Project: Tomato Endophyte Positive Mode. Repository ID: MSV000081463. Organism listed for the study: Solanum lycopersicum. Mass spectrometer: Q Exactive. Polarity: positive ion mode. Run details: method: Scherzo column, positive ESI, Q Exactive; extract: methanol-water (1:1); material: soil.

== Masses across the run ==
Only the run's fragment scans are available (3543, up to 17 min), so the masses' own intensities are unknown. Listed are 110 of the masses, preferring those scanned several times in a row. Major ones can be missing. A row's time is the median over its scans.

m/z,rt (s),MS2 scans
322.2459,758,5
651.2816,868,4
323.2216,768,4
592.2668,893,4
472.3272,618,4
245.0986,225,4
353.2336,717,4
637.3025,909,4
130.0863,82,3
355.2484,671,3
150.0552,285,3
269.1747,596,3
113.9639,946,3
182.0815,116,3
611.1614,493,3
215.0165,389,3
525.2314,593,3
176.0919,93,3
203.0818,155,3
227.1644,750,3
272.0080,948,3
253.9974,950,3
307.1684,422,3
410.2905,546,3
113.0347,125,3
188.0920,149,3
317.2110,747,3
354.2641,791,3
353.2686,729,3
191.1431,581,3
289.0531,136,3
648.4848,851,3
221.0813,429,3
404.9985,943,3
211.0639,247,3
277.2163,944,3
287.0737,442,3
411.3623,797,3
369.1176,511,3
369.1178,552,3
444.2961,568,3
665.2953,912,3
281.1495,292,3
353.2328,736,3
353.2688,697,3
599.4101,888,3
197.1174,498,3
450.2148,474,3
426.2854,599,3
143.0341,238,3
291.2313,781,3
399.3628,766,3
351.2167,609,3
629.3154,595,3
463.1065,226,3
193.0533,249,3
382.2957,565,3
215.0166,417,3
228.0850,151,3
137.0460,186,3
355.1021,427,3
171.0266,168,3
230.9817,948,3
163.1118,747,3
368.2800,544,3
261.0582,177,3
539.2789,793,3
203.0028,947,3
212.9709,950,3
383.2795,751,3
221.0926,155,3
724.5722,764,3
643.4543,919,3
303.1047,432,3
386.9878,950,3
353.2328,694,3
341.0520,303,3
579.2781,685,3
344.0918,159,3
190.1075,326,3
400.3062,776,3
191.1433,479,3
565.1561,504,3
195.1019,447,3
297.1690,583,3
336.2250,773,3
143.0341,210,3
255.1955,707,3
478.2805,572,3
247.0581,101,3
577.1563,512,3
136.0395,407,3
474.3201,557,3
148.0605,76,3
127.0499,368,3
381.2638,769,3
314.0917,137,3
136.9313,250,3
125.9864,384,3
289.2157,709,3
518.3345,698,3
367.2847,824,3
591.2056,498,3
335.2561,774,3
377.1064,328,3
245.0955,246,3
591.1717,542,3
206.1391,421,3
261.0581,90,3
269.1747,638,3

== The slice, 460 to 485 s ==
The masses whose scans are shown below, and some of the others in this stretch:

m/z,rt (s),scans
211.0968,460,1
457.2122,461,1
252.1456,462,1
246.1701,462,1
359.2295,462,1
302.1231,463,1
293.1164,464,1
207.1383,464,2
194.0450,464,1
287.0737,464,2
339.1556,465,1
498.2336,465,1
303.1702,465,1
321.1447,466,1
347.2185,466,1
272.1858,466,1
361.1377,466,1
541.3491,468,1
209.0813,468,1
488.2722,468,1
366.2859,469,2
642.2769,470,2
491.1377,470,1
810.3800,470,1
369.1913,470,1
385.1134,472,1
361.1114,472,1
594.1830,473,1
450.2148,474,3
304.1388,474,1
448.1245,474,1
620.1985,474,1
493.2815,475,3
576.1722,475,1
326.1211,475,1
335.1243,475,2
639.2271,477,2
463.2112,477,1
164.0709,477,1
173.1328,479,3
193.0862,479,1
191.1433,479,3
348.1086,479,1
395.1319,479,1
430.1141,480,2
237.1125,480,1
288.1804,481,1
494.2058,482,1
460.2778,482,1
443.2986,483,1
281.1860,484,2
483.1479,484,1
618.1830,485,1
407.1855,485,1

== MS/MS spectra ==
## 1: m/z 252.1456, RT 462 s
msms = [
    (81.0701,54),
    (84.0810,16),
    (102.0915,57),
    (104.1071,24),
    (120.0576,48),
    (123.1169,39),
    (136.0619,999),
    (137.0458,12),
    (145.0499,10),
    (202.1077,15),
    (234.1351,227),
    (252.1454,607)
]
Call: Likely formula C11H17N5O2 ([M+H]+, ion C11H18N5O2+).
Annotated peaks: 252.1454 precursor; 234.1351 C11H16N5O+ loss of H2O; 136.0619 C5H6N5+; 102.0915 C5H12NO+; 81.0701 C6H9+

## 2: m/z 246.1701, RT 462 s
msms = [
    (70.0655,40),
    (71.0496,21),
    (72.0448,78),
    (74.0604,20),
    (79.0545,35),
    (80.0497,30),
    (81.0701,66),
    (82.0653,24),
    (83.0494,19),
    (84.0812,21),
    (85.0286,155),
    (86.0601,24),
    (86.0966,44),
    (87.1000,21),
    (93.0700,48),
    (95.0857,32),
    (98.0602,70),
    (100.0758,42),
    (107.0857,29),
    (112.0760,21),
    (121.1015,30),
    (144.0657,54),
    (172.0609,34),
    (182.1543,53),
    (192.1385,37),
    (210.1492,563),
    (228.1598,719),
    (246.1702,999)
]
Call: Ion formula C12H24NO4+; adduct and structure open.
Annotated peaks: 246.1702 precursor; 228.1598 C12H22NO3+ loss of H2O; 210.1492 C12H20NO2+ loss of 2 H2O; 192.1385 C12H18NO+ loss of 3 H2O; 182.1543 C11H20NO+ loss of CH2O2 + H2O; 144.0657 C6H10NO3+; 121.1015 C9H13+; 107.0857 C8H11+; 100.0758 C5H10NO+; 98.0602 C5H8NO+; 95.0857 C7H11+; 93.0700 C7H9+; 86.0966 C5H12N+; 85.0286 C4H5O2+; 81.0701 C6H9+; 80.0497 C5H6N+; 79.0545 C6H7+; 72.0448 C3H6NO+; 70.0655 C4H8N+

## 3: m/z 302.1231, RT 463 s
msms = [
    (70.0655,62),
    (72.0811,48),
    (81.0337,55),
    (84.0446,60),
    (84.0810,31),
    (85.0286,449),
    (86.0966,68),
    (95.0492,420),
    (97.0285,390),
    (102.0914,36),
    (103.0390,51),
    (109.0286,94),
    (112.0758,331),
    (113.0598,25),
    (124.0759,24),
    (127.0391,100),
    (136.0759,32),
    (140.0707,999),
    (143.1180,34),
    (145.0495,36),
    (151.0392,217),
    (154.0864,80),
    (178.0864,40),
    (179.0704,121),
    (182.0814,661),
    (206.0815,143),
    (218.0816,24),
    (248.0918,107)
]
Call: Ion formula C13H20NO7+; adduct and structure open.
Annotated peaks: 248.0918 C13H14NO4+ loss of 3 H2O; 206.0815 C11H12NO3+; 182.0814 C9H12NO3+; 179.0704 C10H11O3+; 154.0864 C8H12NO2+; 151.0392 C8H7O3+; 140.0707 C7H10NO2+; 127.0391 C6H7O3+; 112.0758 C6H10NO+; 109.0286 C6H5O2+; 103.0390 C4H7O3+; 97.0285 C5H5O2+; 95.0492 C6H7O+; 86.0966 C5H12N+; 85.0286 C4H5O2+; 84.0446 C4H6NO+; 81.0337 C5H5O+; 72.0811 C4H10N+; 70.0655 C4H8N+

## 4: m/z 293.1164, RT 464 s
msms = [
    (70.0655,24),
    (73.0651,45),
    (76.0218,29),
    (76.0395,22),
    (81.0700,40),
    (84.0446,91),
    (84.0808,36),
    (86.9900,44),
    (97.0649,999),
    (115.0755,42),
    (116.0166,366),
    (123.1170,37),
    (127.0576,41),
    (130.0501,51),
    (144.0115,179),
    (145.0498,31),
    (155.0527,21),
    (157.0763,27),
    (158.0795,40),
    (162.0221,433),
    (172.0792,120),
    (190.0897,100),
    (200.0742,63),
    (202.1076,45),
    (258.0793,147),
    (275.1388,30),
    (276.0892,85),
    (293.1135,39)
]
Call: Likely formula C11H20N2O5S ([M+H]+, ion C11H21N2O5S+).
Ranked candidates for C11H20N2O5S [M+H]+: CCCC(O)CC(=O)NC(CS)C(=O)NCC(=O)O (in silico), p=0.13; something else, p=0.87
Annotated peaks: 293.1135 precursor; 276.0892 C11H18NO5S+ loss of NH3; 258.0793 C11H16NO4S+ loss of H2O + NH3; 202.1076 C9H16NO4+ loss of C2H5NOS; 200.0742 C9H14NO2S+ loss of C2H7NO3; 190.0897 C8H16NO2S+; 172.0792 C8H14NOS+; 162.0221 C5H8NO3S+; 144.0115 C5H6NO2S+; 130.0501 C5H8NO3+; 127.0576 C7H11S+; 116.0166 C4H6NOS+; 115.0755 C6H11O2+; 97.0649 C6H9O+; 86.9900 C3H3OS+; 84.0446 C4H6NO+; 81.0700 C6H9+; 73.0651 C4H9O+

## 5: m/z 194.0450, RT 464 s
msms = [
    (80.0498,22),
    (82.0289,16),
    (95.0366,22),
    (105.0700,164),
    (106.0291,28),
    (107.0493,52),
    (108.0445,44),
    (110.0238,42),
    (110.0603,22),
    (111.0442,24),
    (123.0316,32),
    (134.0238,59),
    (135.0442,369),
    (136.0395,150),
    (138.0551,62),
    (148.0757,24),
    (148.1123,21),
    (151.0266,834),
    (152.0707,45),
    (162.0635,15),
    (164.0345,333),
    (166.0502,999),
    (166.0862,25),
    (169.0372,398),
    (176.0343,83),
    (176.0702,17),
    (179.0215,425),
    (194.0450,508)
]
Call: Ion formula C9H8NO4+; adduct and structure open.
Annotated peaks: 194.0450 precursor; 179.0215 C8H5NO4+•; 176.0343 C9H6NO3+ loss of H2O; 169.0372 C7H7NO4+•; 166.0502 C8H8NO3+ loss of CO; 164.0345 C8H6NO3+ loss of CH2O; 151.0266 C7H5NO3+•; 138.0551 C7H8NO2+ loss of C2O2; 136.0395 C7H6NO2+ loss of C2H2O2; 135.0442 C8H7O2+ loss of CHNO2; 134.0238 C7H4NO2+ loss of C2H4O2; 110.0238 C5H4NO2+ loss of C4H4O2; 108.0445 C6H6NO+ loss of C3H2O3; 107.0493 C7H7O+ loss of C2HNO3

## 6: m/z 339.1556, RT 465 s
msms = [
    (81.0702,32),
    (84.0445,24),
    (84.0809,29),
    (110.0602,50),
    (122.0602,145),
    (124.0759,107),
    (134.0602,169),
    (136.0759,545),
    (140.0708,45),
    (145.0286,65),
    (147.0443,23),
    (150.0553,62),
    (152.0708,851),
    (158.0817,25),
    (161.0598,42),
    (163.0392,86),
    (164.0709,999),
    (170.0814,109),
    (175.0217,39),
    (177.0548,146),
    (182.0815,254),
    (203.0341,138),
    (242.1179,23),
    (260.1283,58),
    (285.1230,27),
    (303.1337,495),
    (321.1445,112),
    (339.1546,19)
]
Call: Ion formula C16H23N2O6+; adduct and structure open.
Annotated peaks: 339.1546 precursor; 321.1445 C16H21N2O5+ loss of H2O; 303.1337 C16H19N2O4+ loss of 2 H2O; 260.1283 C15H18NO3+ loss of CH5NO3; 182.0815 C9H12NO3+; 177.0548 C10H9O3+; 170.0814 C8H12NO3+; 164.0709 C9H10NO2+; 163.0392 C9H7O3+; 161.0598 C10H9O2+; 152.0708 C8H10NO2+; 150.0553 C8H8NO2+; 145.0286 C9H5O2+; 140.0708 C7H10NO2+; 136.0759 C8H10NO+; 134.0602 C8H8NO+; 124.0759 C7H10NO+; 122.0602 C7H8NO+; 110.0602 C6H8NO+

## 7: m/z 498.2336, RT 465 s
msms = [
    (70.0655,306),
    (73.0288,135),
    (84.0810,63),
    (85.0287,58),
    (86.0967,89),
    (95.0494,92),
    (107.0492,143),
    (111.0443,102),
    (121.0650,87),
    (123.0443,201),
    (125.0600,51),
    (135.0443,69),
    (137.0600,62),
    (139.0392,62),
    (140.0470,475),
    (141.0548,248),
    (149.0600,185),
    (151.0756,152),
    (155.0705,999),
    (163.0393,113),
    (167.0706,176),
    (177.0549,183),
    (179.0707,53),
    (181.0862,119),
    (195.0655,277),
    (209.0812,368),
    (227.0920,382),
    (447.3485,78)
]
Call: Ion formula C24H36NO10+; adduct and structure open.
Annotated peaks: 227.0920 C11H15O5+; 209.0812 C11H13O4+; 195.0655 C10H11O4+; 181.0862 C10H13O3+; 179.0707 C10H11O3+; 177.0549 C10H9O3+; 167.0706 C9H11O3+; 163.0393 C9H7O3+; 155.0705 C8H11O3+; 151.0756 C9H11O2+; 149.0600 C9H9O2+; 141.0548 C7H9O3+; 140.0470 C7H8O3+•; 139.0392 C7H7O3+; 137.0600 C8H9O2+; 135.0443 C8H7O2+; 125.0600 C7H9O2+; 123.0443 C7H7O2+; 121.0650 C8H9O+; 111.0443 C6H7O2+; 107.0492 C7H7O+; 95.0494 C6H7O+; 85.0287 C4H5O2+; 73.0288 C3H5O2+

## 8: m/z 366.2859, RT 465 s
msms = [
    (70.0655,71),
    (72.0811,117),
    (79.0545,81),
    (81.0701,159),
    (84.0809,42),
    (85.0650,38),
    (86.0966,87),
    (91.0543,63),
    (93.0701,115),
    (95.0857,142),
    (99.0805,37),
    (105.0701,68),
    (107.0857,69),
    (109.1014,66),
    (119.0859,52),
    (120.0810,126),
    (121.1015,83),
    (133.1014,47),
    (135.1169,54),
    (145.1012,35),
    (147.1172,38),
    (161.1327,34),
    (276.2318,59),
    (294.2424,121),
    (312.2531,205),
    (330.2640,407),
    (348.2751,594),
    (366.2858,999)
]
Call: Likely formula C18H39NO6 ([M+H]+, ion C18H40NO6+).
Annotated peaks: 366.2858 precursor; 348.2751 C18H38NO5+ loss of H2O; 330.2640 C18H36NO4+ loss of 2 H2O; 312.2531 C18H34NO3+ loss of 3 H2O; 294.2424 C18H32NO2+; 276.2318 C18H30NO+; 161.1327 C12H17+; 147.1172 C11H15+; 145.1012 C11H13+; 135.1169 C10H15+; 133.1014 C10H13+; 121.1015 C9H13+; 120.0810 C8H10N+; 119.0859 C9H11+; 109.1014 C8H13+; 107.0857 C8H11+; 105.0701 C8H9+; 99.0805 C6H11O+; 95.0857 C7H11+; 93.0701 C7H9+; 91.0543 C7H7+; 86.0966 C5H12N+; 85.0650 C5H9O+; 84.0809 C5H10N+; 81.0701 C6H9+; 79.0545 C6H7+; 72.0811 C4H10N+; 70.0655 C4H8N+

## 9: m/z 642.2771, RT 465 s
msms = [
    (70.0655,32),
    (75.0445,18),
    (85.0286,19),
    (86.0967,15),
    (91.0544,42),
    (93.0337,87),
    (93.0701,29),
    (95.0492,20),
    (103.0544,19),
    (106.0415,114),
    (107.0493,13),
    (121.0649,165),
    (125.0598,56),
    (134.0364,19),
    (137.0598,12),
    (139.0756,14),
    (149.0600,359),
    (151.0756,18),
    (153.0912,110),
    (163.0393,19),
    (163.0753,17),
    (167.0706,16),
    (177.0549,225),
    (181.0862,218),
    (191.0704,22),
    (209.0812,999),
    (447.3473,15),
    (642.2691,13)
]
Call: Likely formula C30H40O14 ([M+NH4]+, ion C30H44NO14+).
Annotated peaks: 642.2691 precursor; 209.0812 C11H13O4+; 181.0862 C10H13O3+; 177.0549 C10H9O3+; 153.0912 C9H13O2+; 149.0600 C9H9O2+; 125.0598 C7H9O2+; 121.0649 C8H9O+; 106.0415 C7H6O+•; 93.0337 C6H5O+; 91.0544 C7H7+

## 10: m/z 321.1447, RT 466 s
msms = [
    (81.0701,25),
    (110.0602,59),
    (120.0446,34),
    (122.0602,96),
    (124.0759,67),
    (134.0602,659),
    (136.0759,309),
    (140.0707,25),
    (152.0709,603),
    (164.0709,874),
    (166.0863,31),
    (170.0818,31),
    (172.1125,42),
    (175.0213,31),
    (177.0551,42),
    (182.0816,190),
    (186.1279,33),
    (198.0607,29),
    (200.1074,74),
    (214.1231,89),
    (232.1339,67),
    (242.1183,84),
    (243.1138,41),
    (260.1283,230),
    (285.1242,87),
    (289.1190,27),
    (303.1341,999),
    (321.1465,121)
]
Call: Ion formula C16H21N2O5+; adduct and structure open.
Ranked candidates for C16H20N2O5 [M+H]+: CC1=C(O)C(=CO)C(CO)=CN1Cc1cnc(C)c(O)c1CO, p=0.07; Cc1ncc(CO)c(Cc2nc(C)c(O)c(CO)c2CO)c1O, p=0.05; Cc1ncc(Cc2nc(C)c(O)c(CO)c2CO)c(CO)c1O, p=0.04; something else, p=0.84
Annotated peaks: 321.1465 precursor; 303.1341 C16H19N2O4+ loss of H2O; 285.1242 C16H17N2O3+ loss of 2 H2O; 260.1283 C15H18NO3+ loss of CH3NO2; 243.1138 C14H15N2O2+ loss of C2H6O3; 242.1183 C15H16NO2+ loss of CH5NO3; 232.1339 C14H18NO2+ loss of C2H3NO3; 214.1231 C14H16NO+; 200.1074 C13H14NO+; 182.0816 C9H12NO3+; 177.0551 C10H9O3+; 172.1125 C12H14N+; 164.0709 C9H10NO2+; 152.0709 C8H10NO2+; 136.0759 C8H10NO+; 134.0602 C8H8NO+; 124.0759 C7H10NO+; 122.0602 C7H8NO+; 110.0602 C6H8NO+

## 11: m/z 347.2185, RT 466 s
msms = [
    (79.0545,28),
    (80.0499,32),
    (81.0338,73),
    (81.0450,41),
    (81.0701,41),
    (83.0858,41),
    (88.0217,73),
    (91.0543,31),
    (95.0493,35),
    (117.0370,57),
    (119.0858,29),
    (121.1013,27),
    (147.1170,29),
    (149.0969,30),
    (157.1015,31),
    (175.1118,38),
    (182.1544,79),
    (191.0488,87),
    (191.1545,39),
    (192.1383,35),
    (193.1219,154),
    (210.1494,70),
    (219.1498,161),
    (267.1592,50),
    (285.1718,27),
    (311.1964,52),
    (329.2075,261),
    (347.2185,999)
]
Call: Precursor loses H2O to 329.2075, 2 H2O to 311.1964. Low-mass fragments fit 149.0969 C10H13O+, 147.1170 C11H15+, 121.1013 C9H13+, 119.0858 C9H11+, 95.0493 C6H7O+, 91.0543 C7H7+, 83.0858 C6H11+, 81.0701 C6H9+, 81.0450 C4H5N2+, 81.0338 C5H5O+, 80.0499 C5H6N+, 79.0545 C6H7+. Candidate ion formulas, none certain: C16H31N2O6+ 0.27. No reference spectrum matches.

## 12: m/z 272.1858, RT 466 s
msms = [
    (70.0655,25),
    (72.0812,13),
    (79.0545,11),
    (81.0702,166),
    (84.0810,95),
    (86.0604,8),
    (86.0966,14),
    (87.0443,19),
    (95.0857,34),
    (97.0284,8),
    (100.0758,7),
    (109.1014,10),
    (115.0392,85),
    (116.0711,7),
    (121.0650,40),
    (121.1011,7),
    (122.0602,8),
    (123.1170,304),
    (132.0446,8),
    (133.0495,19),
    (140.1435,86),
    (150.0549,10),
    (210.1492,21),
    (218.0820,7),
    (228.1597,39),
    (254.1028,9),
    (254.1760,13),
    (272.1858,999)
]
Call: Likely formula C14H25NO4 ([M+H]+, ion C14H26NO4+).
Ranked candidates for C14H25NO4 [M+H]+: CC1(C)CC(OC(=O)CCCC(=O)O)CC(C)(C)N1, p=0.44; COC(=O)CCC(=O)OC1CC(C)(C)NC(C)(C)C1, p=0.19; CC(CC(=O)OC1CC(C)(C)NC(C)(C)C1)C(=O)O, p=0.05; something else, p=0.32
Annotated peaks: 272.1858 precursor; 254.1760 C14H24NO3+ loss of H2O; 228.1597 C12H22NO3+ loss of C2H4O; 210.1492 C12H20NO2+ loss of C2H6O2; 140.1435 C9H18N+; 133.0495 C5H9O4+; 123.1170 C9H15+; 121.0650 C8H9O+; 115.0392 C5H7O3+; 95.0857 C7H11+; 87.0443 C4H7O2+; 86.0966 C5H12N+; 84.0810 C5H10N+; 81.0702 C6H9+; 72.0812 C4H10N+; 70.0655 C4H8N+

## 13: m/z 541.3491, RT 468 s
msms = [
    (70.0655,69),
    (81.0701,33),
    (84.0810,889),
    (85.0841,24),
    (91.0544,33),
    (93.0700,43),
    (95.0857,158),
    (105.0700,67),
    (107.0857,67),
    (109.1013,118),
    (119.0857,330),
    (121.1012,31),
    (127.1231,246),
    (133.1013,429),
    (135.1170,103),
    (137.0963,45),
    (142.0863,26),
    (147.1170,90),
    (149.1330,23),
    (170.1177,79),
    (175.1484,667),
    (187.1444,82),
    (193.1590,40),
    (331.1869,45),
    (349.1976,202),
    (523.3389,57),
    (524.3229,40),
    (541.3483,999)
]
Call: Likely formula C28H48N2O8 ([M+H]+, ion C28H49N2O8+).
Annotated peaks: 541.3483 precursor; 524.3229 C28H46NO8+ loss of NH3; 523.3389 C28H47N2O7+ loss of H2O; 349.1976 C15H29N2O7+; 331.1869 C15H27N2O6+; 193.1590 C13H21O+; 187.1444 C9H19N2O2+; 175.1484 C13H19+; 170.1177 C9H16NO2+; 147.1170 C11H15+; 137.0963 C9H13O+; 135.1170 C10H15+; 133.1013 C10H13+; 127.1231 C7H15N2+; 119.0857 C9H11+; 109.1013 C8H13+; 107.0857 C8H11+; 105.0700 C8H9+; 95.0857 C7H11+; 93.0700 C7H9+; 84.0810 C5H10N+; 70.0655 C4H8N+

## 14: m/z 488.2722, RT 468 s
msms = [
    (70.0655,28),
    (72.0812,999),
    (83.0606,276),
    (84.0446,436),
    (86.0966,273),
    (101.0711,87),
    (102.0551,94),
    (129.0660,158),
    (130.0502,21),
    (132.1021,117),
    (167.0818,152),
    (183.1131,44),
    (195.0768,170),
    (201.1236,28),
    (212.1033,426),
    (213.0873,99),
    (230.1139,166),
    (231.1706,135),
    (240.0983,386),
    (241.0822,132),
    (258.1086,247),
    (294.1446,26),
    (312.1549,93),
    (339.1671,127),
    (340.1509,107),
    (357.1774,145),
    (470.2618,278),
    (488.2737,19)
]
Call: Likely formula C21H37N5O8 ([M+H]+, ion C21H38N5O8+).
Annotated peaks: 488.2737 precursor; 470.2618 C21H36N5O7+ loss of H2O; 357.1774 C15H25N4O6+; 340.1509 C15H22N3O6+; 339.1671 C15H23N4O5+; 312.1549 C14H22N3O5+; 258.1086 C10H16N3O5+; 241.0822 C10H13N2O5+; 240.0983 C10H14N3O4+; 231.1706 C11H23N2O3+; 230.1139 C9H16N3O4+; 213.0873 C9H13N2O4+; 212.1033 C9H14N3O3+; 195.0768 C9H11N2O3+; 183.1131 C9H15N2O2+; 167.0818 C8H11N2O2+; 132.1021 C6H14NO2+; 129.0660 C5H9N2O2+; 102.0551 C4H8NO2+; 101.0711 C4H9N2O+; 86.0966 C5H12N+; 84.0446 C4H6NO+; 83.0606 C4H7N2+; 72.0812 C4H10N+

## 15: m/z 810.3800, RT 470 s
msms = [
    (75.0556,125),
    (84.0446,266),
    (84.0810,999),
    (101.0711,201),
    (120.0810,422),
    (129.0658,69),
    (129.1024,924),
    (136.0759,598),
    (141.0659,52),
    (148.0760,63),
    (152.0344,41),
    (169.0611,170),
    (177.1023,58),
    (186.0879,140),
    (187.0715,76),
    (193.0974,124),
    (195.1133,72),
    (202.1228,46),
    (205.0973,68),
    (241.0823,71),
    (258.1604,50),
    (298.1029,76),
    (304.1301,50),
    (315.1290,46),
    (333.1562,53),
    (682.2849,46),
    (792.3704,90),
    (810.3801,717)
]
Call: Low-mass fragments fit 169.0611 C7H9N2O3+, 141.0659 C6H9N2O2+, 136.0759 C8H10NO+, 129.1024 C6H13N2O+, 129.0658 C5H9N2O2+, 120.0810 C8H10N+, 101.0711 C4H9N2O+, 84.0810 C5H10N+, 84.0446 C4H6NO+, 75.0556 C2H7N2O+. Possible markers: 136.0759 (tyrosine immonium), 120.0810 (phenylalanine immonium), 84.0810 (lysine or pipecolate immonium). No confident formula. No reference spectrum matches.

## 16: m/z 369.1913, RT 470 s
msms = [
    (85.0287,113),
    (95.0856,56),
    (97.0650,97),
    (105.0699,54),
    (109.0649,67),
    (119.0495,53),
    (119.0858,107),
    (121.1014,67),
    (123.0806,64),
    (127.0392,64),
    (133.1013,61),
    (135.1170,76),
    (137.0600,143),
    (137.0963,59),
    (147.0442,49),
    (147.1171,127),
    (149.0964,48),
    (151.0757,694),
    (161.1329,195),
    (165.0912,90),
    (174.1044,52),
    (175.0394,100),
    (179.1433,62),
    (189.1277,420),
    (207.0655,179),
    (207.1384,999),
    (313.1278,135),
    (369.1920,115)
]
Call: Ion formula C19H29O7+; adduct and structure open.
Annotated peaks: 369.1920 precursor; 313.1278 C15H21O7+ loss of C4H8; 207.1384 C13H19O2+; 207.0655 C11H11O4+; 189.1277 C13H17O+; 179.1433 C12H19O+; 175.0394 C10H7O3+; 165.0912 C10H13O2+; 161.1329 C12H17+; 151.0757 C9H11O2+; 149.0964 C10H13O+; 147.1171 C11H15+; 147.0442 C9H7O2+; 137.0963 C9H13O+; 137.0600 C8H9O2+; 135.1170 C10H15+; 133.1013 C10H13+; 127.0392 C6H7O3+; 123.0806 C8H11O+; 121.1014 C9H13+; 119.0858 C9H11+; 119.0495 C8H7O+; 109.0649 C7H9O+; 105.0699 C8H9+; 97.0650 C6H9O+; 95.0856 C7H11+; 85.0287 C4H5O2+

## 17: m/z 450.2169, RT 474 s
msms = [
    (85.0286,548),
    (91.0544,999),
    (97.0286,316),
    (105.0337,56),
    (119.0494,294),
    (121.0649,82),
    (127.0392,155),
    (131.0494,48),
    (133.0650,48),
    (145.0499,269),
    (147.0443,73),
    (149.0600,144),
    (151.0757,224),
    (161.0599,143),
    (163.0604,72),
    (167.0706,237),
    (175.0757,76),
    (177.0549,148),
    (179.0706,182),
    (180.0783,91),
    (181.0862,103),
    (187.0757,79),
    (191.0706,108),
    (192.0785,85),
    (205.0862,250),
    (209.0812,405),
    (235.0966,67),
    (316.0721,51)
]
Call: Low-mass fragments fit 127.0392 C6H7O3+, 121.0649 C8H9O+, 97.0286 C5H5O2+, 91.0544 C7H7+, 85.0286 C4H5O2+. Possible markers: 91.0544 (benzyl or tropylium). Candidate ion formulas, none certain: C20H36NO8S+ 0.11. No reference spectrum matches.

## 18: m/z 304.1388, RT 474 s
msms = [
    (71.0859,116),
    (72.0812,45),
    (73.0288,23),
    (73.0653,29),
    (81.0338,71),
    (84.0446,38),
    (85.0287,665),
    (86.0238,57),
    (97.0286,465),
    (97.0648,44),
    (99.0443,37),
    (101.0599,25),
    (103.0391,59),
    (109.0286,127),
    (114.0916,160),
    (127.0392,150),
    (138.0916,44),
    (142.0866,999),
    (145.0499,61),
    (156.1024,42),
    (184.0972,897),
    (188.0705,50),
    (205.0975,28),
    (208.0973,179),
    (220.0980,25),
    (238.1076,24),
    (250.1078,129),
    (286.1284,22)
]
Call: Ion formula C13H22NO7+; adduct and structure open.
Annotated peaks: 250.1078 C13H16NO4+ loss of 3 H2O; 208.0973 C11H14NO3+; 188.0705 C11H10NO2+; 184.0972 C9H14NO3+; 156.1024 C8H14NO2+; 145.0499 C6H9O4+; 142.0866 C7H12NO2+; 138.0916 C8H12NO+; 127.0392 C6H7O3+; 114.0916 C6H12NO+; 109.0286 C6H5O2+; 103.0391 C4H7O3+; 97.0648 C6H9O+; 97.0286 C5H5O2+; 86.0238 C3H4NO2+; 85.0287 C4H5O2+; 81.0338 C5H5O+; 72.0812 C4H10N+; 71.0859 C5H11+

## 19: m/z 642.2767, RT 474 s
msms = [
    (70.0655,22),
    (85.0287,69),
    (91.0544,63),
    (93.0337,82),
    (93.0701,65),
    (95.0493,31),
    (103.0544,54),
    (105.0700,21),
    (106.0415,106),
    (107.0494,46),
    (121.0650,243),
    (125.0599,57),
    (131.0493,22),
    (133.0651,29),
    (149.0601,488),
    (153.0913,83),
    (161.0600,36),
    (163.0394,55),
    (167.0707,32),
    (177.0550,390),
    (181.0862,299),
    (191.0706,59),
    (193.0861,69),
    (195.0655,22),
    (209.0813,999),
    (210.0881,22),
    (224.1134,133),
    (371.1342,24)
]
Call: Likely formula C30H40O14 ([M+NH4]+, ion C30H44NO14+).
Annotated peaks: 224.1134 C8H18NO6+; 209.0813 C11H13O4+; 193.0861 C11H13O3+; 191.0706 C11H11O3+; 181.0862 C10H13O3+; 177.0550 C10H9O3+; 163.0394 C9H7O3+; 153.0913 C9H13O2+; 149.0601 C9H9O2+; 125.0599 C7H9O2+; 121.0650 C8H9O+; 107.0494 C7H7O+; 106.0415 C7H6O+•; 103.0544 C8H7+; 93.0701 C7H9+; 93.0337 C6H5O+; 91.0544 C7H7+; 85.0287 C4H5O2+

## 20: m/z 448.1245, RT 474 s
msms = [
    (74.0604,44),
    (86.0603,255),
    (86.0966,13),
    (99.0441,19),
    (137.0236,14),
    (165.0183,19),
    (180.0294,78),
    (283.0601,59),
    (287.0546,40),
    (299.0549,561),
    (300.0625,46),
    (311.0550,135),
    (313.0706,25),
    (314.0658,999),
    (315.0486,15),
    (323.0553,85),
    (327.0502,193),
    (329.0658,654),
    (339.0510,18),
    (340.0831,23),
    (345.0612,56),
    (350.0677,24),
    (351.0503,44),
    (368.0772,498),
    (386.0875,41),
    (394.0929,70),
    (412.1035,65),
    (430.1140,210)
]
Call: Ion formula C21H22NO10+; adduct and structure open.
Annotated peaks: 430.1140 C21H20NO9+ loss of H2O; 412.1035 C21H18NO8+ loss of 2 H2O; 394.0929 C21H16NO7+ loss of 3 H2O; 386.0875 C19H16NO8+ loss of C2H6O2; 368.0772 C19H14NO7+; 351.0503 C19H11O7+; 345.0612 C17H13O8+; 329.0658 C17H13O7+; 327.0502 C17H11O7+; 323.0553 C18H11O6+; 314.0658 C16H12NO6+; 311.0550 C17H11O6+; 299.0549 C16H11O6+; 283.0601 C16H11O5+; 180.0294 C8H6NO4+; 86.0603 C4H8NO+; 74.0604 C3H8NO+

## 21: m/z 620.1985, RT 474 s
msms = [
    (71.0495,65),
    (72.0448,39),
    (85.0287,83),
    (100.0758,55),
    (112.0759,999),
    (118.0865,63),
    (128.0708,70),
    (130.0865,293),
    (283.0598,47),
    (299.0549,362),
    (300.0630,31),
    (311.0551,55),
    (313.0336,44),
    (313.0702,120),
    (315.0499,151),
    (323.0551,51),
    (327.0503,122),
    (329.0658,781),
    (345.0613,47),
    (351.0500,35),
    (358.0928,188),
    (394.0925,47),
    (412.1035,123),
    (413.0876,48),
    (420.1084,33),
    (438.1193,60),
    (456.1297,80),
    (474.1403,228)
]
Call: Likely formula C29H33NO14 ([M+H]+, ion C29H34NO14+).
Annotated peaks: 474.1403 C23H24NO10+; 456.1297 C23H22NO9+; 438.1193 C23H20NO8+; 413.0876 C21H17O9+; 412.1035 C21H18NO8+; 394.0925 C21H16NO7+; 358.0928 C18H16NO7+; 345.0613 C17H13O8+; 329.0658 C17H13O7+; 327.0503 C17H11O7+; 323.0551 C18H11O6+; 315.0499 C16H11O7+; 313.0702 C17H13O6+; 313.0336 C16H9O7+; 311.0551 C17H11O6+; 299.0549 C16H11O6+; 283.0598 C16H11O5+; 130.0865 C6H12NO2+; 128.0708 C6H10NO2+; 118.0865 C5H12NO2+; 112.0759 C6H10NO+; 100.0758 C5H10NO+; 85.0287 C4H5O2+; 71.0495 C4H7O+

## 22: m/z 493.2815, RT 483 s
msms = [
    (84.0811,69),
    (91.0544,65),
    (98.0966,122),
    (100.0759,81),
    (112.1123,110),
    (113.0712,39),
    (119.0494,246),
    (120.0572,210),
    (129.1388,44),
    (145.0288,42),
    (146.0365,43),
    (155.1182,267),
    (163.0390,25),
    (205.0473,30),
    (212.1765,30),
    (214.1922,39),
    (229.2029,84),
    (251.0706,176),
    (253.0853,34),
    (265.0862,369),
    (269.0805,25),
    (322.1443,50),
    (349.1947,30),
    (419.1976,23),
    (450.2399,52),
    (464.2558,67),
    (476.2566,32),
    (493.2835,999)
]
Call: Likely formula C28H36N4O4 ([M+H]+, ion C28H37N4O4+).
Ranked candidates for C28H36N4O4 [M+H]+: O=C1C2c3cc(ccc3OC2c2ccc(O)cc2)C2CC(O)=NCCCN1CCCCNCCCN2, p=0.24; O=C1CC2NCCCNCCCCN(CCCN1)C(=O)C=Cc1ccc(O)c(c1)Oc1ccc2cc1, p=0.20; O=C1CC2NCCCNCCCCN(CCCN1)C(=O)C1c3c(cccc32)OC1c1ccc(O)cc1, p=0.06; O=C1CC2NCCCCNCCCN(CCCN1)C(=O)C1c3cc2ccc3OC1c1ccc(O)cc1, p=0.03; something else, p=0.47
Annotated peaks: 493.2835 precursor; 476.2566 C28H34N3O4+ loss of NH3; 464.2558 C27H34N3O4+ loss of CH3N; 450.2399 C26H32N3O4+ loss of C2H5N; 419.1976 C25H27N2O4+ loss of C3H10N2; 322.1443 C20H20NO3+; 269.0805 C16H13O4+; 265.0862 C17H13O3+; 253.0853 C16H13O3+; 251.0706 C16H11O3+; 229.2029 C11H25N4O+; 214.1922 C11H24N3O+; 212.1765 C11H22N3O+; 163.0390 C9H7O3+; 155.1182 C8H15N2O+; 146.0365 C9H6O2+•; 145.0288 C9H5O2+; 129.1388 C7H17N2+; 120.0572 C8H8O+•; 119.0494 C8H7O+; 113.0712 C5H9N2O+; 112.1123 C7H14N+; 100.0759 C5H10NO+; 98.0966 C6H12N+; 91.0544 C7H7+; 84.0811 C5H10N+

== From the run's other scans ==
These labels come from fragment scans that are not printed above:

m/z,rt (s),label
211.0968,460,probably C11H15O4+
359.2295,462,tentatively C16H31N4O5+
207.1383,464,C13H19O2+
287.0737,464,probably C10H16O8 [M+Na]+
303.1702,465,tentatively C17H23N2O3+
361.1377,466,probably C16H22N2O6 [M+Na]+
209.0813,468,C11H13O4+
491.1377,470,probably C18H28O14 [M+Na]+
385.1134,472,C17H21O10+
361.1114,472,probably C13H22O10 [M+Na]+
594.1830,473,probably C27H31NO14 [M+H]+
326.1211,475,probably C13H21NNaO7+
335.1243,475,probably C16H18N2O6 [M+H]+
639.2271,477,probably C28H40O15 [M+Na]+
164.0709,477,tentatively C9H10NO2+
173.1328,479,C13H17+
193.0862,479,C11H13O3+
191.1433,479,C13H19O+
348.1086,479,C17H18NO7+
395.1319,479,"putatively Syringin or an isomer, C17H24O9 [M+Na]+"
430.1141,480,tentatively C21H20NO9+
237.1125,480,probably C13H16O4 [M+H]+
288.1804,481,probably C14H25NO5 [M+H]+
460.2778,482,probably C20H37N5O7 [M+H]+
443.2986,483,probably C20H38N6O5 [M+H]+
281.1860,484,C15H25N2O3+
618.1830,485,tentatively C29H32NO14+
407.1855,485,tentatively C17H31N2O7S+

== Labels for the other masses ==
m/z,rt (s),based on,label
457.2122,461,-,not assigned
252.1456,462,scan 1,probably C11H17N5O2 [M+H]+
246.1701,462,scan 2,C12H24NO4+
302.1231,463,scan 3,C13H20NO7+
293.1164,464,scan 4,probably C11H20N2O5S [M+H]+
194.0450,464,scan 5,C9H8NO4+
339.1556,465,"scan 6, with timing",probably [M+H]+ of the molecule that gives 361.1377 (C16H22N2O6)
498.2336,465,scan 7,C24H36NO10+
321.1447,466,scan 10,C16H21N2O5+
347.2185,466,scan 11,not assigned
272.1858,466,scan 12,probably C14H25NO4 [M+H]+
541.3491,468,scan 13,probably C28H48N2O8 [M+H]+
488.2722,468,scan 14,probably C21H37N5O8 [M+H]+
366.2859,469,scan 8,probably C18H39NO6 [M+H]+
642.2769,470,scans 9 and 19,probably C30H40O14 [M+NH4]+
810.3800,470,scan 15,not assigned
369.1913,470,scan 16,C19H29O7+
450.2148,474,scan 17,not assigned
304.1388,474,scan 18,C13H22NO7+
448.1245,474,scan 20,C21H22NO10+
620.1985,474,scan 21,probably C29H33NO14 [M+H]+
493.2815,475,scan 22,probably C28H36N4O4 [M+H]+
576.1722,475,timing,probably [M+H-H2O]+ of the molecule that gives 594.1830 (C27H31NO14)
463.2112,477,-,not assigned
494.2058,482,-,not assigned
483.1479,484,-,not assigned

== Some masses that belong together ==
- At 466 s, 2 masses probably come from one molecule, C16H22N2O6: 361.1377 [M+Na]+ and 339.1556 [M+H]+.
- At 473 s, 2 masses probably come from one molecule, C27H31NO14: 594.1830 [M+H]+ and 576.1722 [M+H-H2O]+.